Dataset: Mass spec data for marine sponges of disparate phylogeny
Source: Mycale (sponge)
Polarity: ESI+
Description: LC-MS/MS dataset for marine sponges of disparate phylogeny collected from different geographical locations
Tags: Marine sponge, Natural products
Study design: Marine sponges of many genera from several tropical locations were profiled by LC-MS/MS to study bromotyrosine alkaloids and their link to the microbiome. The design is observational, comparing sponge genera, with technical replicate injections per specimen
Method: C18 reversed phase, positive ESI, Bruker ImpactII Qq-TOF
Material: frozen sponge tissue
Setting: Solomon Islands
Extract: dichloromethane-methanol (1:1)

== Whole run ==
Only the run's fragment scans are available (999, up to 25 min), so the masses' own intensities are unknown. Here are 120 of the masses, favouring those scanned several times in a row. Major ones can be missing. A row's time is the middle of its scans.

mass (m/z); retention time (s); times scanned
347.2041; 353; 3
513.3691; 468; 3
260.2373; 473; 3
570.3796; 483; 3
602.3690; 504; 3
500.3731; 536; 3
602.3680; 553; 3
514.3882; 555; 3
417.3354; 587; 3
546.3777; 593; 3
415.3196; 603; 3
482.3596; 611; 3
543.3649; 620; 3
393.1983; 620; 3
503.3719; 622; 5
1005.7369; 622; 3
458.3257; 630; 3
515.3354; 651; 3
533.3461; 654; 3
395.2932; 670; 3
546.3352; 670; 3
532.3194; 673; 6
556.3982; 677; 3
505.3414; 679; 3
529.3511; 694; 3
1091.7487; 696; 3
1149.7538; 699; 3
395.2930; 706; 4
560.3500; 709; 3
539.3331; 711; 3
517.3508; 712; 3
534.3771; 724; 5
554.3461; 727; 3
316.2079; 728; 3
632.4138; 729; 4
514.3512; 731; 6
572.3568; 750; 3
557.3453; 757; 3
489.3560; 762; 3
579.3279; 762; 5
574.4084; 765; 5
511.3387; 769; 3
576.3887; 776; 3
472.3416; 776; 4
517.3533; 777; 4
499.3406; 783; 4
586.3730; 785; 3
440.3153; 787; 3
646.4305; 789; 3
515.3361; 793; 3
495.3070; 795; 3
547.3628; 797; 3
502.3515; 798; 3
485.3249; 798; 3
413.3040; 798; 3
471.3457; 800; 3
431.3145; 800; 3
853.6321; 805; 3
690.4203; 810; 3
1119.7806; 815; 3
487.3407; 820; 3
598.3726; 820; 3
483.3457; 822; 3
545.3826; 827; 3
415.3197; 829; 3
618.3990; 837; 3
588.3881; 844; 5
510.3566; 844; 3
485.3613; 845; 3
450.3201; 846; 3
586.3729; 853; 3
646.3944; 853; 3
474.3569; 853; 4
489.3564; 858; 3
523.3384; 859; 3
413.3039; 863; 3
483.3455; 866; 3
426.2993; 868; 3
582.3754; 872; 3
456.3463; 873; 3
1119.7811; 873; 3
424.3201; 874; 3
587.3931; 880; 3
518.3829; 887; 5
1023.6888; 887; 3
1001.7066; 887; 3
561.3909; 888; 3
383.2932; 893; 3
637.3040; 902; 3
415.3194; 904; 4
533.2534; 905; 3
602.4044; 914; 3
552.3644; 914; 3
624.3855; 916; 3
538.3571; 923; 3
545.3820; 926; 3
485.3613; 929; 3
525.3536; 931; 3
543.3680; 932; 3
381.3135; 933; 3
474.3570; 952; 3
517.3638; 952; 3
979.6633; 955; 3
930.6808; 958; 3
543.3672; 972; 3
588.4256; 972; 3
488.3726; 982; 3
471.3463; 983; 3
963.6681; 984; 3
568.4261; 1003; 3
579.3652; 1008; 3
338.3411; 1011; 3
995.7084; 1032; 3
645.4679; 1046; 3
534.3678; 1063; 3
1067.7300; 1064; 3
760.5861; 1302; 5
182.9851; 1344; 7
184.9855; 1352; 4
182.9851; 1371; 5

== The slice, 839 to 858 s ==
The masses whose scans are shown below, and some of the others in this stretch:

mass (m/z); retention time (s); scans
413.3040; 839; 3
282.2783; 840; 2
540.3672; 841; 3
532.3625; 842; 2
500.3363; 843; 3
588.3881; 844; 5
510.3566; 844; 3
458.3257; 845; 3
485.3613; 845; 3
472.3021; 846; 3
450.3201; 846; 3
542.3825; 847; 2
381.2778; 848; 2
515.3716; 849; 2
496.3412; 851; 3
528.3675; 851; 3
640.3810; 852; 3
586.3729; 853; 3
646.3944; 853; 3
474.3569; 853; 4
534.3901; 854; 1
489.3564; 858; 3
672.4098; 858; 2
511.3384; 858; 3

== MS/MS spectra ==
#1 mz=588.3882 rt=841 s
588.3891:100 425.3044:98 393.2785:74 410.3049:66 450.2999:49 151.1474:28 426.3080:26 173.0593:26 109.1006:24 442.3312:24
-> Tentative composition C34H54NO7+.
Annotated peaks:
  109.1006 C8H13+
  173.0593 C11H9O2+
  393.2785 C27H37O2+
  410.3049 C27H40NO2+
  425.3044 C28H41O3+
  442.3312 C28H44NO3+
  588.3891 C34H54NO7+ precursor

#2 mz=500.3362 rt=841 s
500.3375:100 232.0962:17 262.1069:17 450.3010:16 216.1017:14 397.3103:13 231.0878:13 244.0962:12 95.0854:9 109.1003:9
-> Ion formula C30H46NO5+; adduct and structure open.
Annotated peaks:
  95.0854 C7H11+
  109.1003 C8H13+
  216.1017 C13H14NO2+
  232.0962 C13H14NO3+
  244.0962 C14H14NO3+
  262.1069 C14H16NO4+
  397.3103 C27H41O2+
  450.3010 C29H40NO3+
  500.3375 C30H46NO5+ precursor

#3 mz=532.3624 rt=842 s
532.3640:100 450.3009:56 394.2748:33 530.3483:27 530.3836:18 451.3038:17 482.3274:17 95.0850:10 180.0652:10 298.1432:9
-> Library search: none. No formula scored well. By mass alone: 95.0850 C7H11+.

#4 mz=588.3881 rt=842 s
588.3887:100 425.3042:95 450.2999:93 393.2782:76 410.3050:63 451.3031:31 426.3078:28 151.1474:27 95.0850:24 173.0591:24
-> Tentative composition C34H54NO7+.
Annotated peaks:
  95.0850 C7H11+
  173.0591 C11H9O2+
  393.2782 C27H37O2+
  410.3050 C27H40NO2+
  425.3042 C28H41O3+
  588.3887 C34H54NO7+ precursor

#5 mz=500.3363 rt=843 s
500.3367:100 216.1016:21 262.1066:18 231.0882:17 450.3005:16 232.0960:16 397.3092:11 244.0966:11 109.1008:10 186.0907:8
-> Ion C30H46NO5+, likely [M+H]+ of C30H45NO5; structure open.
Annotated peaks:
  109.1008 C8H13+
  186.0907 C12H12NO+
  216.1016 C13H14NO2+
  232.0960 C13H14NO3+
  244.0966 C14H14NO3+
  262.1066 C14H16NO4+
  397.3092 C27H41O2+
  450.3005 C29H40NO3+
  500.3367 C30H46NO5+ precursor

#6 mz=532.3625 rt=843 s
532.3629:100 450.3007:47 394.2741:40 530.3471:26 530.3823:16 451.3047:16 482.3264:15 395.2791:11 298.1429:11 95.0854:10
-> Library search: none. No formula scored well. By mass alone: 95.0854 C7H11+.

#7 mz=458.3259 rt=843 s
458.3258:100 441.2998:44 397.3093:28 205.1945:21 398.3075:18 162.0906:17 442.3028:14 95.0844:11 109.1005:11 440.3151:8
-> Ion formula C28H44NO4+; adduct and structure open.
Annotated peaks:
  95.0844 C7H11+
  109.1005 C8H13+
  162.0906 C10H12NO+
  397.3093 C27H41O2+
  398.3075 C26H40NO2+
  440.3151 C28H42NO3+
  441.2998 C28H41O4+
  458.3258 C28H44NO4+ precursor

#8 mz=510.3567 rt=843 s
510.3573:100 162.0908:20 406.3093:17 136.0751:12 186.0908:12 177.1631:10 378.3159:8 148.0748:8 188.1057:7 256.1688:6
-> Ion formula C32H48NO4+; adduct and structure open.
Annotated peaks:
  136.0751 C8H10NO+
  148.0748 C9H10NO+
  162.0908 C10H12NO+
  177.1631 C13H21+
  186.0908 C12H12NO+
  188.1057 C12H14NO+
  256.1688 C17H22NO+
  378.3159 C27H40N+
  406.3093 C28H40NO+
  510.3573 C32H48NO4+ precursor

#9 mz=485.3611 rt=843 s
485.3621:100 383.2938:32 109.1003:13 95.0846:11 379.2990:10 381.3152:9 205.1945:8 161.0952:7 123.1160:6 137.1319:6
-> Ion formula C31H49O4+; adduct and structure open.
Annotated peaks:
  95.0846 C7H11+
  109.1003 C8H13+
  161.0952 C11H13O+
  379.2990 C27H39O+
  381.3152 C27H41O+
  383.2938 C26H39O2+
  485.3621 C31H49O4+ precursor

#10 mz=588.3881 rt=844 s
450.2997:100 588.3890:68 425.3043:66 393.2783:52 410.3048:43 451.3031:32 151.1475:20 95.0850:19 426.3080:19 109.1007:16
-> Tentative composition C34H54NO7+.
Annotated peaks:
  95.0850 C7H11+
  109.1007 C8H13+
  393.2783 C27H37O2+
  410.3048 C27H40NO2+
  425.3043 C28H41O3+
  588.3890 C34H54NO7+ precursor

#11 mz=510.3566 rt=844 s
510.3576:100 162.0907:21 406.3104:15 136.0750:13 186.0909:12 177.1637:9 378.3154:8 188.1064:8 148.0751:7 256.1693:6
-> Ion formula C32H48NO4+; adduct and structure open.
Annotated peaks:
  136.0750 C8H10NO+
  148.0751 C9H10NO+
  162.0907 C10H12NO+
  177.1637 C13H21+
  186.0909 C12H12NO+
  188.1064 C12H14NO+
  256.1693 C17H22NO+
  378.3154 C27H40N+
  406.3104 C28H40NO+
  510.3576 C32H48NO4+ precursor

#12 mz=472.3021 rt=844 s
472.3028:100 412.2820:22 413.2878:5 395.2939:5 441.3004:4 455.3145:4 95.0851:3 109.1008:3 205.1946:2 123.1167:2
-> Ion C26H43NNaO5+, likely [M+Na]+ of C26H43NO5; structure open. A better scan would help confirm this.
Annotated peaks:
  95.0851 C7H11+
  109.1008 C8H13+
  395.2939 C25H40NaO2+
  412.2820 C24H39NNaO3+
  472.3028 C26H43NNaO5+ precursor

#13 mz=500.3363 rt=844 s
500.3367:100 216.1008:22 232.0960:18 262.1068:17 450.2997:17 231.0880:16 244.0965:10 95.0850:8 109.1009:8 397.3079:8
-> Ion formula C30H46NO5+; adduct and structure open.
Annotated peaks:
  95.0850 C7H11+
  109.1009 C8H13+
  216.1008 C13H14NO2+
  232.0960 C13H14NO3+
  244.0965 C14H14NO3+
  262.1068 C14H16NO4+
  397.3079 C27H41O2+
  450.2997 C29H40NO3+
  500.3367 C30H46NO5+ precursor

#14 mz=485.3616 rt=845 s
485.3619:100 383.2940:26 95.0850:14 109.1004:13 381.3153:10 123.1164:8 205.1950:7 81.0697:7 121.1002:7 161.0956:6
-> Ion formula C31H49O4+; adduct and structure open.
Annotated peaks:
  81.0697 C6H9+
  95.0850 C7H11+
  109.1004 C8H13+
  161.0956 C11H13O+
  381.3153 C27H41O+
  383.2940 C26H39O2+
  485.3619 C31H49O4+ precursor

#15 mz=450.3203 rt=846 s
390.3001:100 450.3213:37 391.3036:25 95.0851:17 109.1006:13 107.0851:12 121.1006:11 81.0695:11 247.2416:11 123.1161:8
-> Elutes with scan 12, and together they fit one molecule, C26H43NO5, as [M+Na]+ there and [M+H]+ here. The ion is then C26H44NO5+.
Annotated peaks:
  81.0695 C6H9+
  95.0851 C7H11+
  107.0851 C8H11+
  109.1006 C8H13+
  247.2416 C18H31+
  390.3001 C24H40NO3+
  450.3213 C26H44NO5+ precursor

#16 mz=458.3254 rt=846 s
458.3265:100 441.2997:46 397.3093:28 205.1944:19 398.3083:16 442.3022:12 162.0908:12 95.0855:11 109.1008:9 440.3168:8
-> Ion formula C28H44NO4+; adduct and structure open.
Annotated peaks:
  95.0855 C7H11+
  109.1008 C8H13+
  162.0908 C10H12NO+
  397.3093 C27H41O2+
  440.3168 C28H42NO3+
  441.2997 C28H41O4+
  458.3265 C28H44NO4+ precursor

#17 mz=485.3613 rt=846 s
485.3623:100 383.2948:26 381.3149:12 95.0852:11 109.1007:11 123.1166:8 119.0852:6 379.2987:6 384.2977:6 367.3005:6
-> Ion formula C31H49O4+; adduct and structure open.
Annotated peaks:
  95.0852 C7H11+
  109.1007 C8H13+
  119.0852 C9H11+
  367.3005 C26H39O+
  379.2987 C27H39O+
  381.3149 C27H41O+
  383.2948 C26H39O2+
  485.3623 C31H49O4+ precursor

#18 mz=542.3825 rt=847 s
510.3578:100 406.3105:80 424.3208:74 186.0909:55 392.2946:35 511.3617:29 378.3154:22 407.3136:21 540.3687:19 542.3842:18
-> Ion C33H52NO5+, likely [M+H]+ of C33H51NO5; structure open.
Annotated peaks:
  186.0909 C12H12NO+
  378.3154 C27H40N+
  392.2946 C27H38NO+
  406.3105 C28H40NO+
  424.3208 C28H42NO2+
  510.3578 C32H48NO4+
  542.3842 C33H52NO5+ precursor

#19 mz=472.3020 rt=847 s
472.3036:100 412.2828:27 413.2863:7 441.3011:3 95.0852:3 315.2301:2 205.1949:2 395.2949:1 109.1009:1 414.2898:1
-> Ion C26H43NNaO5+, likely [M+Na]+ of C26H43NO5; structure open.
Annotated peaks:
  95.0852 C7H11+
  109.1009 C8H13+
  472.3036 C26H43NNaO5+ precursor

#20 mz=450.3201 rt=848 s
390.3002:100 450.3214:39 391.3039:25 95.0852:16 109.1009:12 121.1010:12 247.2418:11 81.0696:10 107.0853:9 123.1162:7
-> Appears at about the same time as scan 12, and together they fit one molecule, C26H43NO5, as [M+Na]+ there and [M+H]+ here. So this ion is probably C26H44NO5+.
Annotated peaks:
  81.0696 C6H9+
  95.0852 C7H11+
  107.0853 C8H11+
  109.1009 C8H13+
  247.2418 C18H31+
  390.3002 C24H40NO3+
  450.3214 C26H44NO5+ precursor

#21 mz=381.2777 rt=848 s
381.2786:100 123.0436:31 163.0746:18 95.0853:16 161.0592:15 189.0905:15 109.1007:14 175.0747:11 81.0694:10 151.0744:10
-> Ion formula C26H37O2+; adduct and structure open.
Annotated peaks:
  81.0694 C6H9+
  95.0853 C7H11+
  109.1007 C8H13+
  123.0436 C7H7O2+
  151.0744 C9H11O2+
  161.0592 C10H9O2+
  163.0746 C10H11O2+
  175.0747 C11H11O2+
  189.0905 C12H13O2+
  381.2786 C26H37O2+ precursor

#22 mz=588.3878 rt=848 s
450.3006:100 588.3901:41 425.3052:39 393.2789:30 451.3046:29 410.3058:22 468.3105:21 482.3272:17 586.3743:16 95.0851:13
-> Tentative composition C34H54NO7+.
Annotated peaks:
  95.0851 C7H11+
  393.2789 C27H37O2+
  410.3058 C27H40NO2+
  425.3052 C28H41O3+
  468.3105 C29H42NO4+
  482.3272 C30H44NO4+
  588.3901 C34H54NO7+ precursor

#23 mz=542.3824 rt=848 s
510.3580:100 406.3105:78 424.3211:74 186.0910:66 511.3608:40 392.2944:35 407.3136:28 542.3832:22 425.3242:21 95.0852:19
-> Ion C33H52NO5+, likely [M+H]+ of C33H51NO5; structure open.
Annotated peaks:
  95.0852 C7H11+
  186.0910 C12H12NO+
  392.2944 C27H38NO+
  406.3105 C28H40NO+
  424.3211 C28H42NO2+
  510.3580 C32H48NO4+
  542.3832 C33H52NO5+ precursor

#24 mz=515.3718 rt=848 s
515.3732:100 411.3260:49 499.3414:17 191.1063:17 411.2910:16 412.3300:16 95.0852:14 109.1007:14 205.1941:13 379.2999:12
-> Ion C32H51O5+, likely [M+H]+ of C32H50O5; structure open.
Annotated peaks:
  95.0852 C7H11+
  109.1007 C8H13+
  191.1063 C12H15O2+
  379.2999 C27H39O+
  411.2910 C27H39O3+
  411.3260 C28H43O2+
  499.3414 C31H47O5+
  515.3732 C32H51O5+ precursor

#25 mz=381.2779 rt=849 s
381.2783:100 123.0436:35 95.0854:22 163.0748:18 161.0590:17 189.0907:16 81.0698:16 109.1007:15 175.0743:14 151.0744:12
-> Level 3: related to the [M+H]+ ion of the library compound, CC(C)=CCCC(C)=CCCC(C)=CCC=C(C)CCc1cc(O)ccc1O, with -H2 (-2.0157 Da). That gives C26H36O2 ([M+H]+). Reads as two fewer hydrogens (one more ring or double bond). The link is tentative.
Annotated peaks:
  81.0698 C6H9+
  95.0854 C7H11+
  109.1007 C8H13+
  123.0436 C7H7O2+
  151.0744 C9H11O2+
  161.0590 C10H9O2+
  163.0748 C10H11O2+
  175.0743 C11H11O2+
  189.0907 C12H13O2+
  381.2783 C26H37O2+ precursor

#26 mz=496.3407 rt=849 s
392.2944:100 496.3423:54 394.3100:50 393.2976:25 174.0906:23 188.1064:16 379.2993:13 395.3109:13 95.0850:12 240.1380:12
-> Ion formula C29H47NNaO4+; adduct and structure open. Another ion of the same compound would help confirm this.
Annotated peaks:
  95.0850 C7H11+
  174.0906 C11H12NO+
  188.1064 C12H14NO+
  240.1380 C16H18NO+
  379.2993 C27H39O+
  496.3423 C29H47NNaO4+ precursor

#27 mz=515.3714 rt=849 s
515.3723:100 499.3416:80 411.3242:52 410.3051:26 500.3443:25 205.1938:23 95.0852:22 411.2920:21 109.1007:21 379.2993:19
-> Ion C32H51O5+, likely [M+H]+ of C32H50O5; structure open.
Annotated peaks:
  95.0852 C7H11+
  109.1007 C8H13+
  379.2993 C27H39O+
  411.3242 C28H43O2+
  499.3416 C31H47O5+
  515.3723 C32H51O5+ precursor

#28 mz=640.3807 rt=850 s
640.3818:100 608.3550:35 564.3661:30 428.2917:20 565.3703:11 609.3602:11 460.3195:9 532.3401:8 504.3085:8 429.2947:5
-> Tentative composition C35H55NNaO8+.
Annotated peaks:
  428.2917 C28H39NNaO+
  460.3195 C29H43NNaO2+
  608.3550 C34H51NNaO7+
  640.3818 C35H55NNaO8+ precursor

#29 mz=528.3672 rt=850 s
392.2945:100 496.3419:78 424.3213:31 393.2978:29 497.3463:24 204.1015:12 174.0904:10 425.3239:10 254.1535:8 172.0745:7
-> Ion C32H50NO5+, likely [M+H]+ of C32H49NO5; structure open.
Annotated peaks:
  172.0745 C11H10NO+
  174.0904 C11H12NO+
  204.1015 C12H14NO2+
  254.1535 C17H20NO+
  392.2945 C27H38NO+
  424.3213 C28H42NO2+
  496.3419 C31H46NO4+

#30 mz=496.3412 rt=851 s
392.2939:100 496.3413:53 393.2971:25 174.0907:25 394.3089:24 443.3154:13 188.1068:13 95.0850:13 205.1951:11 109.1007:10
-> Ion formula C29H47NNaO4+; adduct and structure open. Another ion of the same compound would help confirm this.
Annotated peaks:
  95.0850 C7H11+
  109.1007 C8H13+
  174.0907 C11H12NO+
  188.1068 C12H14NO+
  496.3413 C29H47NNaO4+ precursor

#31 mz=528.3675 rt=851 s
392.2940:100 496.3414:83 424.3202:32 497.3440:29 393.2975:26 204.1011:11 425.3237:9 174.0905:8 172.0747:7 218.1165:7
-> Ion C32H50NO5+, likely [M+H]+ of C32H49NO5; structure open.
Annotated peaks:
  172.0747 C11H10NO+
  174.0905 C11H12NO+
  204.1011 C12H14NO2+
  218.1165 C13H16NO2+
  392.2940 C27H38NO+
  424.3202 C28H42NO2+
  496.3414 C31H46NO4+

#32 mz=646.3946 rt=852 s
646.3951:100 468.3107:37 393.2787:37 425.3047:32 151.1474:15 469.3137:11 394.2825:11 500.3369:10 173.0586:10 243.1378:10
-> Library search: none. Ranked ion formulas (unconfirmed): C36H56NO9+ 0.19. Mass differences fit C6H10O4 to 500.3369.

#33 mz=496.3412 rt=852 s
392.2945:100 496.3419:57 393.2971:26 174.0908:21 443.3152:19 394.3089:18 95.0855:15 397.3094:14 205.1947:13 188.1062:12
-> Ion formula C29H47NNaO4+; adduct and structure open. Another ion of the same compound would help confirm this.
Annotated peaks:
  95.0855 C7H11+
  174.0908 C11H12NO+
  188.1062 C12H14NO+
  392.2945 C27H38NO+
  496.3419 C29H47NNaO4+ precursor

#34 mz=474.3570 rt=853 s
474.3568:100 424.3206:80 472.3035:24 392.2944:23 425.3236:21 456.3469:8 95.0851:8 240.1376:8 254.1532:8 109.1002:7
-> Ion formula C29H48NO4+; adduct and structure open.
Annotated peaks:
  95.0851 C7H11+
  109.1002 C8H13+
  240.1376 C16H18NO+
  254.1532 C17H20NO+
  392.2944 C27H38NO+
  424.3206 C28H42NO2+
  456.3469 C29H46NO3+
  474.3568 C29H48NO4+ precursor

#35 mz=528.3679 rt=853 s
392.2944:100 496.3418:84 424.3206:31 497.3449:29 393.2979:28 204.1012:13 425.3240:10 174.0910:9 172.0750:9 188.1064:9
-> Ion C32H50NO5+, likely [M+H]+ of C32H49NO5; structure open.
Annotated peaks:
  172.0750 C11H10NO+
  174.0910 C11H12NO+
  188.1064 C12H14NO+
  204.1012 C12H14NO2+
  392.2944 C27H38NO+
  424.3206 C28H42NO2+
  496.3418 C31H46NO4+

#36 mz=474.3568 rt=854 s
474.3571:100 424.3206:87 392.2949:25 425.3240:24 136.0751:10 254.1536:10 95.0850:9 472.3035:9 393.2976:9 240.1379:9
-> Ion formula C29H48NO4+; adduct and structure open.
Annotated peaks:
  95.0850 C7H11+
  136.0751 C8H10NO+
  240.1379 C16H18NO+
  254.1536 C17H20NO+
  392.2949 C27H38NO+
  424.3206 C28H42NO2+
  474.3571 C29H48NO4+ precursor

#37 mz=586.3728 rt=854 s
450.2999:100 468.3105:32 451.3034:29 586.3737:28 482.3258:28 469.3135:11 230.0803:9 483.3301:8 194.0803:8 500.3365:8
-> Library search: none. Ranked ion formulas (unconfirmed): C34H52NO7+ 0.34.

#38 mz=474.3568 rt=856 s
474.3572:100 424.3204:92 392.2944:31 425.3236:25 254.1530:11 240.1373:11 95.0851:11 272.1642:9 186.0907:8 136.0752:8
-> Ion formula C29H48NO4+; adduct and structure open.
Annotated peaks:
  95.0851 C7H11+
  136.0752 C8H10NO+
  186.0907 C12H12NO+
  240.1373 C16H18NO+
  254.1530 C17H20NO+
  272.1642 C17H22NO2+
  392.2944 C27H38NO+
  424.3204 C28H42NO2+
  474.3572 C29H48NO4+ precursor

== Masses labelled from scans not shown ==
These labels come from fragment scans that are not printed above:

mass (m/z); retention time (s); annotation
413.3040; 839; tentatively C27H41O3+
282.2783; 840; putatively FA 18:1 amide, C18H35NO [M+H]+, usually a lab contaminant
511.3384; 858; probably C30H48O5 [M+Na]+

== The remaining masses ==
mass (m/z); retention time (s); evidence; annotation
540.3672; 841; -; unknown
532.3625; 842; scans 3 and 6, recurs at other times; unknown (perhaps background, or a peak's tail)
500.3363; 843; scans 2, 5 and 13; probably C30H45NO5 [M+H]+
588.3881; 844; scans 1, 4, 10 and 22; tentatively C34H54NO7+
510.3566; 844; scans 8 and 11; C32H48NO4+
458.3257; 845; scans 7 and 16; C28H44NO4+
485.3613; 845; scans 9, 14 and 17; C31H49O4+
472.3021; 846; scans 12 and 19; probably C26H43NO5 [M+Na]+
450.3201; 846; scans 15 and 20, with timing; probably [M+H]+ of the molecule that gives 472.3021 (C26H43NO5)
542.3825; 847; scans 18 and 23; probably C33H51NO5 [M+H]+
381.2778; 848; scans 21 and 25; probably C26H36O2 [M+H]+
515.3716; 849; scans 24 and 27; probably C32H50O5 [M+H]+
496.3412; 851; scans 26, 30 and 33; probably C29H47NNaO4+
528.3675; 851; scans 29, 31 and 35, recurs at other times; probably C32H49NO5 [M+H]+ (perhaps background, or a peak's tail)
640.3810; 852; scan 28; tentatively C35H55NNaO8+
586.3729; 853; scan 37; unknown
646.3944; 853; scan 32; unknown
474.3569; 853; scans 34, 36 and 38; C29H48NO4+
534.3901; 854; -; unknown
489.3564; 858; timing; probably [M+H]+ of the molecule that gives 511.3384 (C30H48O5)
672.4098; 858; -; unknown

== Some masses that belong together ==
- At 846 s, 2 masses probably come from one molecule, C26H43NO5: 472.3021 [M+Na]+ and 450.3201 [M+H]+.
- At 858 s, 2 masses probably come from one molecule, C30H48O5: 511.3384 [M+Na]+ and 489.3564 [M+H]+.